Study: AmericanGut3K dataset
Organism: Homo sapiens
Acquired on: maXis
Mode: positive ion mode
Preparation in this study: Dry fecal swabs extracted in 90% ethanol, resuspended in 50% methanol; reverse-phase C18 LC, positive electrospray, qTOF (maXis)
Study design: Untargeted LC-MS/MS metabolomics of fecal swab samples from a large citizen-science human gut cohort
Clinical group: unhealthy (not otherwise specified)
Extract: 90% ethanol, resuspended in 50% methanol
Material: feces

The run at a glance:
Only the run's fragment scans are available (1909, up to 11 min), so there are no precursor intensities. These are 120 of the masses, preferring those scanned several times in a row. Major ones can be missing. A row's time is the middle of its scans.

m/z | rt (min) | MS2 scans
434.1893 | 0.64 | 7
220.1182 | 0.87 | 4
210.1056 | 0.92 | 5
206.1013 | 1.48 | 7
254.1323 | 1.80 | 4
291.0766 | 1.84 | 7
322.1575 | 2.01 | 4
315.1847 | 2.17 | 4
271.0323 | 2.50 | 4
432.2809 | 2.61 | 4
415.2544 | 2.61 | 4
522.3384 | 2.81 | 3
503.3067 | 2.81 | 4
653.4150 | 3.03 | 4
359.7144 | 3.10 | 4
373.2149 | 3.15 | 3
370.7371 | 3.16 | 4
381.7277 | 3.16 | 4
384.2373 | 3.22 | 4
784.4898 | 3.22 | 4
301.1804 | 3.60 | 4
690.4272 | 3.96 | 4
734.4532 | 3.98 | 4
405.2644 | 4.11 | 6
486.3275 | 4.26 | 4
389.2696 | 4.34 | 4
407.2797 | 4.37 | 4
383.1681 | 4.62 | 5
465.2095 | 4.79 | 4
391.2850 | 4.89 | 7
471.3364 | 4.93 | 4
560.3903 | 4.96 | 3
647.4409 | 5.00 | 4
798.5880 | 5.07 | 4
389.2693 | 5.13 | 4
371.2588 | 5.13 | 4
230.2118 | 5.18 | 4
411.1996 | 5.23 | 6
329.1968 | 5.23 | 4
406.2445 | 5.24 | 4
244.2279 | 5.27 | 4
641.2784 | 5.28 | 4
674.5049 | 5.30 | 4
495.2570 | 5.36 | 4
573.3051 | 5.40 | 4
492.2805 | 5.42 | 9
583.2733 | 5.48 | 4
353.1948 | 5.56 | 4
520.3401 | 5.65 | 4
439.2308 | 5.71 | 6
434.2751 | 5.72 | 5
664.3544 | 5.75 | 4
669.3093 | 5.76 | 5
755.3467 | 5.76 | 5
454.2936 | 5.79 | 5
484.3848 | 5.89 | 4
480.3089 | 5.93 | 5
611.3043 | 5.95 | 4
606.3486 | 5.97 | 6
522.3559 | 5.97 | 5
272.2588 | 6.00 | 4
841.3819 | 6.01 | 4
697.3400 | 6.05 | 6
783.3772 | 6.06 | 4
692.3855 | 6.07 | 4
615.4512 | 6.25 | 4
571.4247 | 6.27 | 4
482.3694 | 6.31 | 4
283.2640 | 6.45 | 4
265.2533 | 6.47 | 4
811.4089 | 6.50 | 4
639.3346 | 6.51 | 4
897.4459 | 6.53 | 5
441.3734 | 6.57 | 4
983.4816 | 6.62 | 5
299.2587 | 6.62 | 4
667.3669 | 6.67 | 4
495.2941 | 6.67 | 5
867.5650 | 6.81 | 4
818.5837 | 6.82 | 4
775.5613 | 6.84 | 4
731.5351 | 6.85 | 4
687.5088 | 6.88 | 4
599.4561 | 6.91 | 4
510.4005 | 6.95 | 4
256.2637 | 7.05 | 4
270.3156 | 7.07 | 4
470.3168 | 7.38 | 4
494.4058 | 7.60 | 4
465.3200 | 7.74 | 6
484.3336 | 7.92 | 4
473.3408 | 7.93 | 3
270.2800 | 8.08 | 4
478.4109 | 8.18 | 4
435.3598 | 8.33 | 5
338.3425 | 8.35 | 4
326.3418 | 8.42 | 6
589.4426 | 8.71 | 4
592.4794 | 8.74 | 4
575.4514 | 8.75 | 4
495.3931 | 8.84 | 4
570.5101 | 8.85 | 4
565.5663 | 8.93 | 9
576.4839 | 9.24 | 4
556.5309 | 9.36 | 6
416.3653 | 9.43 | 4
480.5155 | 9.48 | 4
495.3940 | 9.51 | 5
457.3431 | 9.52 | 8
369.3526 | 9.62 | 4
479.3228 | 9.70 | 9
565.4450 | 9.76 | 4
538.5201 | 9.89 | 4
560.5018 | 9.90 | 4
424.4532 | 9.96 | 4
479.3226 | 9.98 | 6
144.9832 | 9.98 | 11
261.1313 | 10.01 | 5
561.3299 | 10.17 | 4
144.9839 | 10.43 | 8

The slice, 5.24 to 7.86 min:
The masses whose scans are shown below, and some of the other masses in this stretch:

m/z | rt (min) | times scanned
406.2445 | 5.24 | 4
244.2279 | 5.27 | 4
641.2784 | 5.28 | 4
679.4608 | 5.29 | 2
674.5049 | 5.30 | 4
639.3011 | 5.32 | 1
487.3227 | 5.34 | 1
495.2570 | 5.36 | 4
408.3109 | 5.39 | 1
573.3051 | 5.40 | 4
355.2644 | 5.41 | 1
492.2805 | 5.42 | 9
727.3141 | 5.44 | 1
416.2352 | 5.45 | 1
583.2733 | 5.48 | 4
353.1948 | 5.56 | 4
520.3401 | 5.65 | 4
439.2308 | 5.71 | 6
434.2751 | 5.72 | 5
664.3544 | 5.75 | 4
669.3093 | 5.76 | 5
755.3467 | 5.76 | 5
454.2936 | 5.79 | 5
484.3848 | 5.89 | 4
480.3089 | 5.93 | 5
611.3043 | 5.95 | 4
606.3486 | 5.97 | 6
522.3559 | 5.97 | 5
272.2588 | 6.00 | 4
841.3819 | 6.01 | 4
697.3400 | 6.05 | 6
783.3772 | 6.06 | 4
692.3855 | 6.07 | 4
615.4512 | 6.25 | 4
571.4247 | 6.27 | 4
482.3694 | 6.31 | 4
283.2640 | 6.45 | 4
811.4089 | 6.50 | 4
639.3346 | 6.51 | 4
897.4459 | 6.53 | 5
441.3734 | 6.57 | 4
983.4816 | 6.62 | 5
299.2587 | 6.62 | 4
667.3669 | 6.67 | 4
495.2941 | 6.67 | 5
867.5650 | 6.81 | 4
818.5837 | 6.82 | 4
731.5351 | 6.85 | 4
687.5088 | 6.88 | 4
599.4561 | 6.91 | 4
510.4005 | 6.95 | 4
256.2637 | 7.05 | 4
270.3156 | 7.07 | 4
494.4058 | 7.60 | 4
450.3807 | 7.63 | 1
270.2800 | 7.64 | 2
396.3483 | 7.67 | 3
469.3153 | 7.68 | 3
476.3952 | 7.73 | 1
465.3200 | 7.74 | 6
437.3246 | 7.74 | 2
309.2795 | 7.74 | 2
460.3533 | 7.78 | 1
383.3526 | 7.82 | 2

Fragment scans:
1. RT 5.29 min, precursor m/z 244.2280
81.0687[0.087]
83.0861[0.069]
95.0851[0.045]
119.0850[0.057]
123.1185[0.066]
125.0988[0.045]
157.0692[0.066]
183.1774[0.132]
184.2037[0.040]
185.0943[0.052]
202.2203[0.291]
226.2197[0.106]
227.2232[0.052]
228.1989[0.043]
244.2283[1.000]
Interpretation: Ion formula C14H30NO2+; adduct and structure open. This scan alone may not settle the call.

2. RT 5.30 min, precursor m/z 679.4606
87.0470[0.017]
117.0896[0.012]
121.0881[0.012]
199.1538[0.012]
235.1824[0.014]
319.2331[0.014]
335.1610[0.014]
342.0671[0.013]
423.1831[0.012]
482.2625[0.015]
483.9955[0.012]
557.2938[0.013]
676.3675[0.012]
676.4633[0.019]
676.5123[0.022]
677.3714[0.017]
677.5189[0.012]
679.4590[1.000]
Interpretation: Ion formula C33H68NaO12+; adduct and structure open. Another ion of the same compound would help confirm this.

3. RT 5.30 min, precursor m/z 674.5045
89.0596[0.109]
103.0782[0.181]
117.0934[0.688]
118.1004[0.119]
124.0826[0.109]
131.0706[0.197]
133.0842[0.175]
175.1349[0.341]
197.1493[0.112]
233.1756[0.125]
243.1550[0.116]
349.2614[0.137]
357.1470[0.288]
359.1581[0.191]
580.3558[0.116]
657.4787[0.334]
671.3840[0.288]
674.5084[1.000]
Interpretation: Ion formula C33H72NO12+; adduct and structure open. This scan alone may not settle the call.

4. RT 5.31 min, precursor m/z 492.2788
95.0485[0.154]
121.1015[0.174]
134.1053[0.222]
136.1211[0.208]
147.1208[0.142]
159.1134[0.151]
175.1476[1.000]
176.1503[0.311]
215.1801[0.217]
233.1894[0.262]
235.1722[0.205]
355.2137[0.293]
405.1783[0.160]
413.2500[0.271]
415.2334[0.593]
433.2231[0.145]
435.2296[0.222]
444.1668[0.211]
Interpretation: Ion formula C23H42NO10+; adduct and structure open. This scan alone may not settle the call.
Annotated peaks: m/z 415.2334 C21H35O8+ (loss of C2H7NO2) | m/z 413.2500 C22H37O7+ (loss of CH5NO3) | m/z 355.2137 C22H29NO3+• | m/z 233.1894 C16H25O+ | m/z 215.1801 C16H23+ | m/z 175.1476 C13H19+ | m/z 121.1015 C9H13+ | m/z 95.0485 C6H7O+

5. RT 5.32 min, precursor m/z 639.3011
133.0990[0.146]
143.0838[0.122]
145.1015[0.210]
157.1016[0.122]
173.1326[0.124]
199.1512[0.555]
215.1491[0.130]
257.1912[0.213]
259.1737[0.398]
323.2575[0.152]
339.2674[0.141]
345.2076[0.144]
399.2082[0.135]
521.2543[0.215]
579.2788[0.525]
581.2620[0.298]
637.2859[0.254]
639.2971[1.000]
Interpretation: Best ion formula, uncertain: C30H48NaO13+. This scan alone may not settle the call.

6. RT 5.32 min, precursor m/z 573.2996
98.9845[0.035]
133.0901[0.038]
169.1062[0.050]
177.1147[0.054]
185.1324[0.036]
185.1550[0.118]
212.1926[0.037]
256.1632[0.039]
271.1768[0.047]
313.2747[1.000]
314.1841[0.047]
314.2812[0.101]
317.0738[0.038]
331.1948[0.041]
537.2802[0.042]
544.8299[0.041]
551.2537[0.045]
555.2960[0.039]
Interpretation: Tentatively the lipid LPI 16:0 (C25H49O12P, [M+H]+). This scan alone may not settle the call.
Annotated peaks: m/z 537.2802 C25H46O10P+ (loss of 2 H2O) | m/z 313.2747 C19H37O3+

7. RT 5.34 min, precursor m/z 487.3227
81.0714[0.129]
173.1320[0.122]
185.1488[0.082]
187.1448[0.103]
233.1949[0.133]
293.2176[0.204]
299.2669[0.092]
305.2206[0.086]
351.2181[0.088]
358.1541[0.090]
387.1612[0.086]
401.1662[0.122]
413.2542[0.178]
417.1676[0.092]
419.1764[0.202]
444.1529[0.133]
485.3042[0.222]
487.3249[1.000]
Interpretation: Low-mass fragments fit 173.1320 C13H17+.

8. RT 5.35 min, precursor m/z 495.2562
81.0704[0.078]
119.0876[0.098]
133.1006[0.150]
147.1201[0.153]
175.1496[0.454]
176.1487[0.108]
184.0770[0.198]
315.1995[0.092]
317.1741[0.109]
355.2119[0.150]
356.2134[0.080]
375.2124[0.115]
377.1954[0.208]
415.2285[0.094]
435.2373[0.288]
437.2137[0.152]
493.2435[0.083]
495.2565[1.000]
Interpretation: Low-mass fragments fit 81.0704 C6H9+.

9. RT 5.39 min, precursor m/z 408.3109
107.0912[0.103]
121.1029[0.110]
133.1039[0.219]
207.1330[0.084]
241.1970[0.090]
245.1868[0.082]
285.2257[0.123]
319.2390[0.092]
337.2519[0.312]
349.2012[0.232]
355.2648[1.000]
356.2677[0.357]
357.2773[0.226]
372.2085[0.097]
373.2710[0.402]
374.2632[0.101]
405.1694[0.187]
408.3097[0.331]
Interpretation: Ion formula C24H42NO4+; adduct and structure open. This scan alone may not settle the call.

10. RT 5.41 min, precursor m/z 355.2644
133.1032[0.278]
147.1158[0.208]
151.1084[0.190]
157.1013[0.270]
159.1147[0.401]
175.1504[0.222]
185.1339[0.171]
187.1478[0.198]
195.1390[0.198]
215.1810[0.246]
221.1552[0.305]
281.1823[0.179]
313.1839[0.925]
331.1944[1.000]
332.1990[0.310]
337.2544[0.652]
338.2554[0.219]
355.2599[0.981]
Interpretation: Ion formula C24H35O2+; adduct and structure open. This scan alone may not settle the call. Some main peaks are unassigned, so the spectrum may be mixed.

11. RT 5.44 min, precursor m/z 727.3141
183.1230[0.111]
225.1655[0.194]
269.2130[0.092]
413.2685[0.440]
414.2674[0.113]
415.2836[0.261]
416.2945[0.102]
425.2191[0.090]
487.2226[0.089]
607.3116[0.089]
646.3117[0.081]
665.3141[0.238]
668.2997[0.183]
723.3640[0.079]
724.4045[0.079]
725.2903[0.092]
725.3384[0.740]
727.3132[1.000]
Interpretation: Best ion formula, uncertain: C33H52NaO16+. Another ion of the same compound would help confirm this.

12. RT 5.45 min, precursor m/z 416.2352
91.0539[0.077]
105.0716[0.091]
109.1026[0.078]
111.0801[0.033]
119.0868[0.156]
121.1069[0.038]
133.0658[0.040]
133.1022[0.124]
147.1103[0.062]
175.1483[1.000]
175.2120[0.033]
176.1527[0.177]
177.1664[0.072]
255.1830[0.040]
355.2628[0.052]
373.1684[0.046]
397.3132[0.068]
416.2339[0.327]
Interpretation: C23H34N3O2S+; most likely C23H33N3O2S as [M+H]+. No structure assigned. This scan alone may not settle the call.
Annotated peaks: m/z 416.2339 precursor | m/z 175.1483 C13H19+ | m/z 91.0539 C7H7+
Structure candidates for C23H33N3O2S [M+H]+, most likely first: Cc1cc(C(C)(C)C)cc(C)c1CN1CCN(c2ccc(S(N)(=O)=O)cc2)CC1 0.11 | something else 0.89

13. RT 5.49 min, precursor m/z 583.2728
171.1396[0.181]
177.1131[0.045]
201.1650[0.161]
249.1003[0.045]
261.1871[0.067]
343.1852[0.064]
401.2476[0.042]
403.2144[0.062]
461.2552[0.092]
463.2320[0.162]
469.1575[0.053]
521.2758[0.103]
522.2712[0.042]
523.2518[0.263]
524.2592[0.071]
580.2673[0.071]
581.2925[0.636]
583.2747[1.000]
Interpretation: Best ion formula, uncertain: C27H44NaO12+. This scan alone may not settle the call.

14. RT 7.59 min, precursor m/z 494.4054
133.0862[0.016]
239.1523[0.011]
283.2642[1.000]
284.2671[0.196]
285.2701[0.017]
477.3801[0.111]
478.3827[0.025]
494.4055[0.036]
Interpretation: Ion formula C26H56NO7+; adduct and structure open. Some main peaks are unassigned, so the spectrum may be mixed.

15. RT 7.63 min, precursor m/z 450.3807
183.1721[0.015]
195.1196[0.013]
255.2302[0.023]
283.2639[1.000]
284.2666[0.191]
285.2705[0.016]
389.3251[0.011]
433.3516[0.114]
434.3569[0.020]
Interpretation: Ion formula C24H52NO6+; adduct and structure open. Some main peaks are unassigned, so the spectrum may be mixed.

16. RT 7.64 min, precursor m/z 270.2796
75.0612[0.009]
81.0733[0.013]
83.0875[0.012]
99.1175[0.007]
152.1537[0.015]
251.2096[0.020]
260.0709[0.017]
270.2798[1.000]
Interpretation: Best ion formula, uncertain: C17H36NO+.

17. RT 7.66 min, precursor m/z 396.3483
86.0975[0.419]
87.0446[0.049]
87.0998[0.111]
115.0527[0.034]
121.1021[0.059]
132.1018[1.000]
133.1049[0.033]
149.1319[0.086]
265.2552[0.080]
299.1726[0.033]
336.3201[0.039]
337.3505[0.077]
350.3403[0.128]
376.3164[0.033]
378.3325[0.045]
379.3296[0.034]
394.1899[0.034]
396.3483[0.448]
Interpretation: Tentatively the lipid FA 18:1 amide of leucine (C24H45NO3, [M+H]+). This scan alone may not settle the call.
Annotated peaks: m/z 396.3483 precursor | m/z 350.3403 C23H44NO+ (loss of CH2O2) | m/z 149.1319 C11H17+ | m/z 132.1018 C6H14NO2+ | m/z 87.0446 C4H7O2+

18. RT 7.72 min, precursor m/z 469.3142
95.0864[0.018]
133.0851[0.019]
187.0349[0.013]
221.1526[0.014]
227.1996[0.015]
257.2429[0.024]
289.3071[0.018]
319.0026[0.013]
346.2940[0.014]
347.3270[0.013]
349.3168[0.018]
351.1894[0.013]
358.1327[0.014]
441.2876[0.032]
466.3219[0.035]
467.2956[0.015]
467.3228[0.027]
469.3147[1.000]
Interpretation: Best ion formula, uncertain: C26H45O7+. This scan alone may not settle the call.

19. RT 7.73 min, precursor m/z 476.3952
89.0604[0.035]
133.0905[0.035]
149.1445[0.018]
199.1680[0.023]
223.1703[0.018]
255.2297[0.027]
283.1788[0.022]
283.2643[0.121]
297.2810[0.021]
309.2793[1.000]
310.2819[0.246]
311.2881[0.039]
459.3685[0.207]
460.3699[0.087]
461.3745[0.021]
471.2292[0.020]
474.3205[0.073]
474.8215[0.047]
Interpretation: Ion formula C26H54NO6+; adduct and structure open. Some main peaks are unassigned, so the spectrum may be mixed.

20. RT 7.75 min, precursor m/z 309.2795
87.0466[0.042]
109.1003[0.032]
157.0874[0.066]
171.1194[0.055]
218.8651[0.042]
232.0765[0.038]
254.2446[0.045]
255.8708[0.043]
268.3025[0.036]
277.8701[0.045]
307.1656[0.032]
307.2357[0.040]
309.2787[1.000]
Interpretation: Best ion formula, uncertain: C20H37O2+. This scan alone may not settle the call.

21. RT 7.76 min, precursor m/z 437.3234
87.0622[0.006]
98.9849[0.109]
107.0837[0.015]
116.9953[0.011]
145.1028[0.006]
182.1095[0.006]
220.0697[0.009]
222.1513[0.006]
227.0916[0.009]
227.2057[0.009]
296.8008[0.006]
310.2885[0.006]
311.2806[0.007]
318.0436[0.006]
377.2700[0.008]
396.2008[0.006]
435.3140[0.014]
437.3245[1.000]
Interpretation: Best ion formula, uncertain: C24H46NaO5+. Another ion of the same compound would help confirm this.

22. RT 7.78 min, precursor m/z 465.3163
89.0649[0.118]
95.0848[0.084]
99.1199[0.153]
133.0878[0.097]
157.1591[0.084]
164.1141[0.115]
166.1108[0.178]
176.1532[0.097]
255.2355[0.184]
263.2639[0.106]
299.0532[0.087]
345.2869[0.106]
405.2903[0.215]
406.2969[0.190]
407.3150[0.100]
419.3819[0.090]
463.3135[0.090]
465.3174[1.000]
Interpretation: Best ion formula, uncertain: C25H46NaO6+. This scan alone may not settle the call. Some main peaks are unassigned, so the spectrum may be mixed.

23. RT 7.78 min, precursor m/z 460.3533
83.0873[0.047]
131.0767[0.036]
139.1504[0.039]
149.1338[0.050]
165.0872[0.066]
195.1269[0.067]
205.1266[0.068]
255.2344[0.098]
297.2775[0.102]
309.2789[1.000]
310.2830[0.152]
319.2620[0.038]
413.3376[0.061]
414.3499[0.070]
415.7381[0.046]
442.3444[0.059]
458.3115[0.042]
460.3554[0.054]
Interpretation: Best ion formula, uncertain: C27H46N3O3+.
Annotated peaks: m/z 460.3554 precursor | m/z 442.3444 C27H44N3O2+ (loss of H2O) | m/z 309.2789 C20H37O2+ | m/z 297.2775 C19H37O2+

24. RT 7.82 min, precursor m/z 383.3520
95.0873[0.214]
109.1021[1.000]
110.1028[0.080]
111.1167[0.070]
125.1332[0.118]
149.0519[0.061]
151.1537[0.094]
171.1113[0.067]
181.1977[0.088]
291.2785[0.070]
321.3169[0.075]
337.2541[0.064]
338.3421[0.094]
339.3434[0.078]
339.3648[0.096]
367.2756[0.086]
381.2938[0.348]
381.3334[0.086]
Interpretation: Best ion formula, uncertain: C24H47O3+.

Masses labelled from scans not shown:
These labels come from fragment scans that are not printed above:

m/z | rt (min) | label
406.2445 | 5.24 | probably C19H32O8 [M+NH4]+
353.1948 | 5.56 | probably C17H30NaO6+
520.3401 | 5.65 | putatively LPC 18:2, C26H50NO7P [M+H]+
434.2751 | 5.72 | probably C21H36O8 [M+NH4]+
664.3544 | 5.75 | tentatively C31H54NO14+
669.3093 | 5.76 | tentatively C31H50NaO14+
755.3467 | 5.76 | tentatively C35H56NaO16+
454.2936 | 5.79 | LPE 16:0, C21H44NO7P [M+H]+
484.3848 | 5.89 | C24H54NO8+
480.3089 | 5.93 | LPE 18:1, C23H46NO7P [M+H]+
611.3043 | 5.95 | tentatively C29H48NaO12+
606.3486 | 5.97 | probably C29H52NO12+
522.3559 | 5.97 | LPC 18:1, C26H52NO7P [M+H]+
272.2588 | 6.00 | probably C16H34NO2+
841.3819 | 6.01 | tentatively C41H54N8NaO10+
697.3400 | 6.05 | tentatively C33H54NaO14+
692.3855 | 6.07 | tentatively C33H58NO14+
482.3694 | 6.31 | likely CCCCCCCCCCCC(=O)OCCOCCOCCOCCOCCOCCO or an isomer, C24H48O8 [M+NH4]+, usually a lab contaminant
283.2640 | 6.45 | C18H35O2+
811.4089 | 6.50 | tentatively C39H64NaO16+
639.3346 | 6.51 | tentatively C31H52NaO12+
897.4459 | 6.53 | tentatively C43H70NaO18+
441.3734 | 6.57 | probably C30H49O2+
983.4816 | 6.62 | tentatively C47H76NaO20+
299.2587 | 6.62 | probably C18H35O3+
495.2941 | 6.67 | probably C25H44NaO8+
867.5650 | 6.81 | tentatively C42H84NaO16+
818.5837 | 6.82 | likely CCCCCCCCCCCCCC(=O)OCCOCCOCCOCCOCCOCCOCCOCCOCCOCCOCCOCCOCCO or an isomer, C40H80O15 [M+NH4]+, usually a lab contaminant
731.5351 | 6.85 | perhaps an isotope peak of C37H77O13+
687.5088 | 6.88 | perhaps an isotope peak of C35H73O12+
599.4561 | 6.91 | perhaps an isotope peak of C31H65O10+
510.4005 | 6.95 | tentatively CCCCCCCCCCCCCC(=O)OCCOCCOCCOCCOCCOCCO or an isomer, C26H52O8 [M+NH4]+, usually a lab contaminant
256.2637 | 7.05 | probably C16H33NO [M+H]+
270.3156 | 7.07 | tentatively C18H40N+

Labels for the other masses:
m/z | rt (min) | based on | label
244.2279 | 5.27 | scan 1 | probably C14H30NO2+
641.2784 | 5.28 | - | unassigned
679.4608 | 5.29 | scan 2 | probably C33H68NaO12+
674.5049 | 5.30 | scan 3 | probably C33H72NO12+
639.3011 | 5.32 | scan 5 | tentatively C30H48NaO13+
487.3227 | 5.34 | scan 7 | unassigned
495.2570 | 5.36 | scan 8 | unassigned
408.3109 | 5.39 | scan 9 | probably C24H42NO4+
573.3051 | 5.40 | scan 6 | tentatively LPI 16:0, C25H49O12P [M+H]+
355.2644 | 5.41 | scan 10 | probably C24H35O2+ (the spectrum may be mixed)
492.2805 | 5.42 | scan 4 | probably C23H42NO10+
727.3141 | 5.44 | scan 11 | tentatively C33H52NaO16+
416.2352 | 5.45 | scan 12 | probably C23H33N3O2S [M+H]+
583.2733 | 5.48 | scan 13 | tentatively C27H44NaO12+
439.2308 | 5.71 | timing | probably [M+Na]+ of the molecule that gives 434.2751 (C21H36O8)
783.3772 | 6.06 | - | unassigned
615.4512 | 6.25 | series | likely an ethoxylated polymer, in a series with steps of C2H4O
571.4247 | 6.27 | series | likely an ethoxylated polymer, in a series with steps of C2H4O
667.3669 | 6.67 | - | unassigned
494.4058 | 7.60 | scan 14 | probably C26H56NO7+ (the spectrum may be mixed)
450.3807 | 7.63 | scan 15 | probably C24H52NO6+ (the spectrum may be mixed)
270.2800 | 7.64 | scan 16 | tentatively C17H36NO+
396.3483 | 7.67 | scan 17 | tentatively FA 18:1 amide of leucine, C24H45NO3 [M+H]+
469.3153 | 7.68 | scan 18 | tentatively C26H45O7+
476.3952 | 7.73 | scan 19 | probably C26H54NO6+ (the spectrum may be mixed)
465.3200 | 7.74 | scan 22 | tentatively C25H46NaO6+ (the spectrum may be mixed)
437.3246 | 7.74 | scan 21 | tentatively C24H46NaO5+
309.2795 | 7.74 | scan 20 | tentatively C20H37O2+
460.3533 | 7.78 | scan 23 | tentatively C27H46N3O3+
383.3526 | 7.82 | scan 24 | tentatively C24H47O3+

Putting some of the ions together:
- At 5.72 min, 2 masses probably come from one molecule, C21H36O8: 434.2751 [M+NH4]+ and 439.2308 [M+Na]+.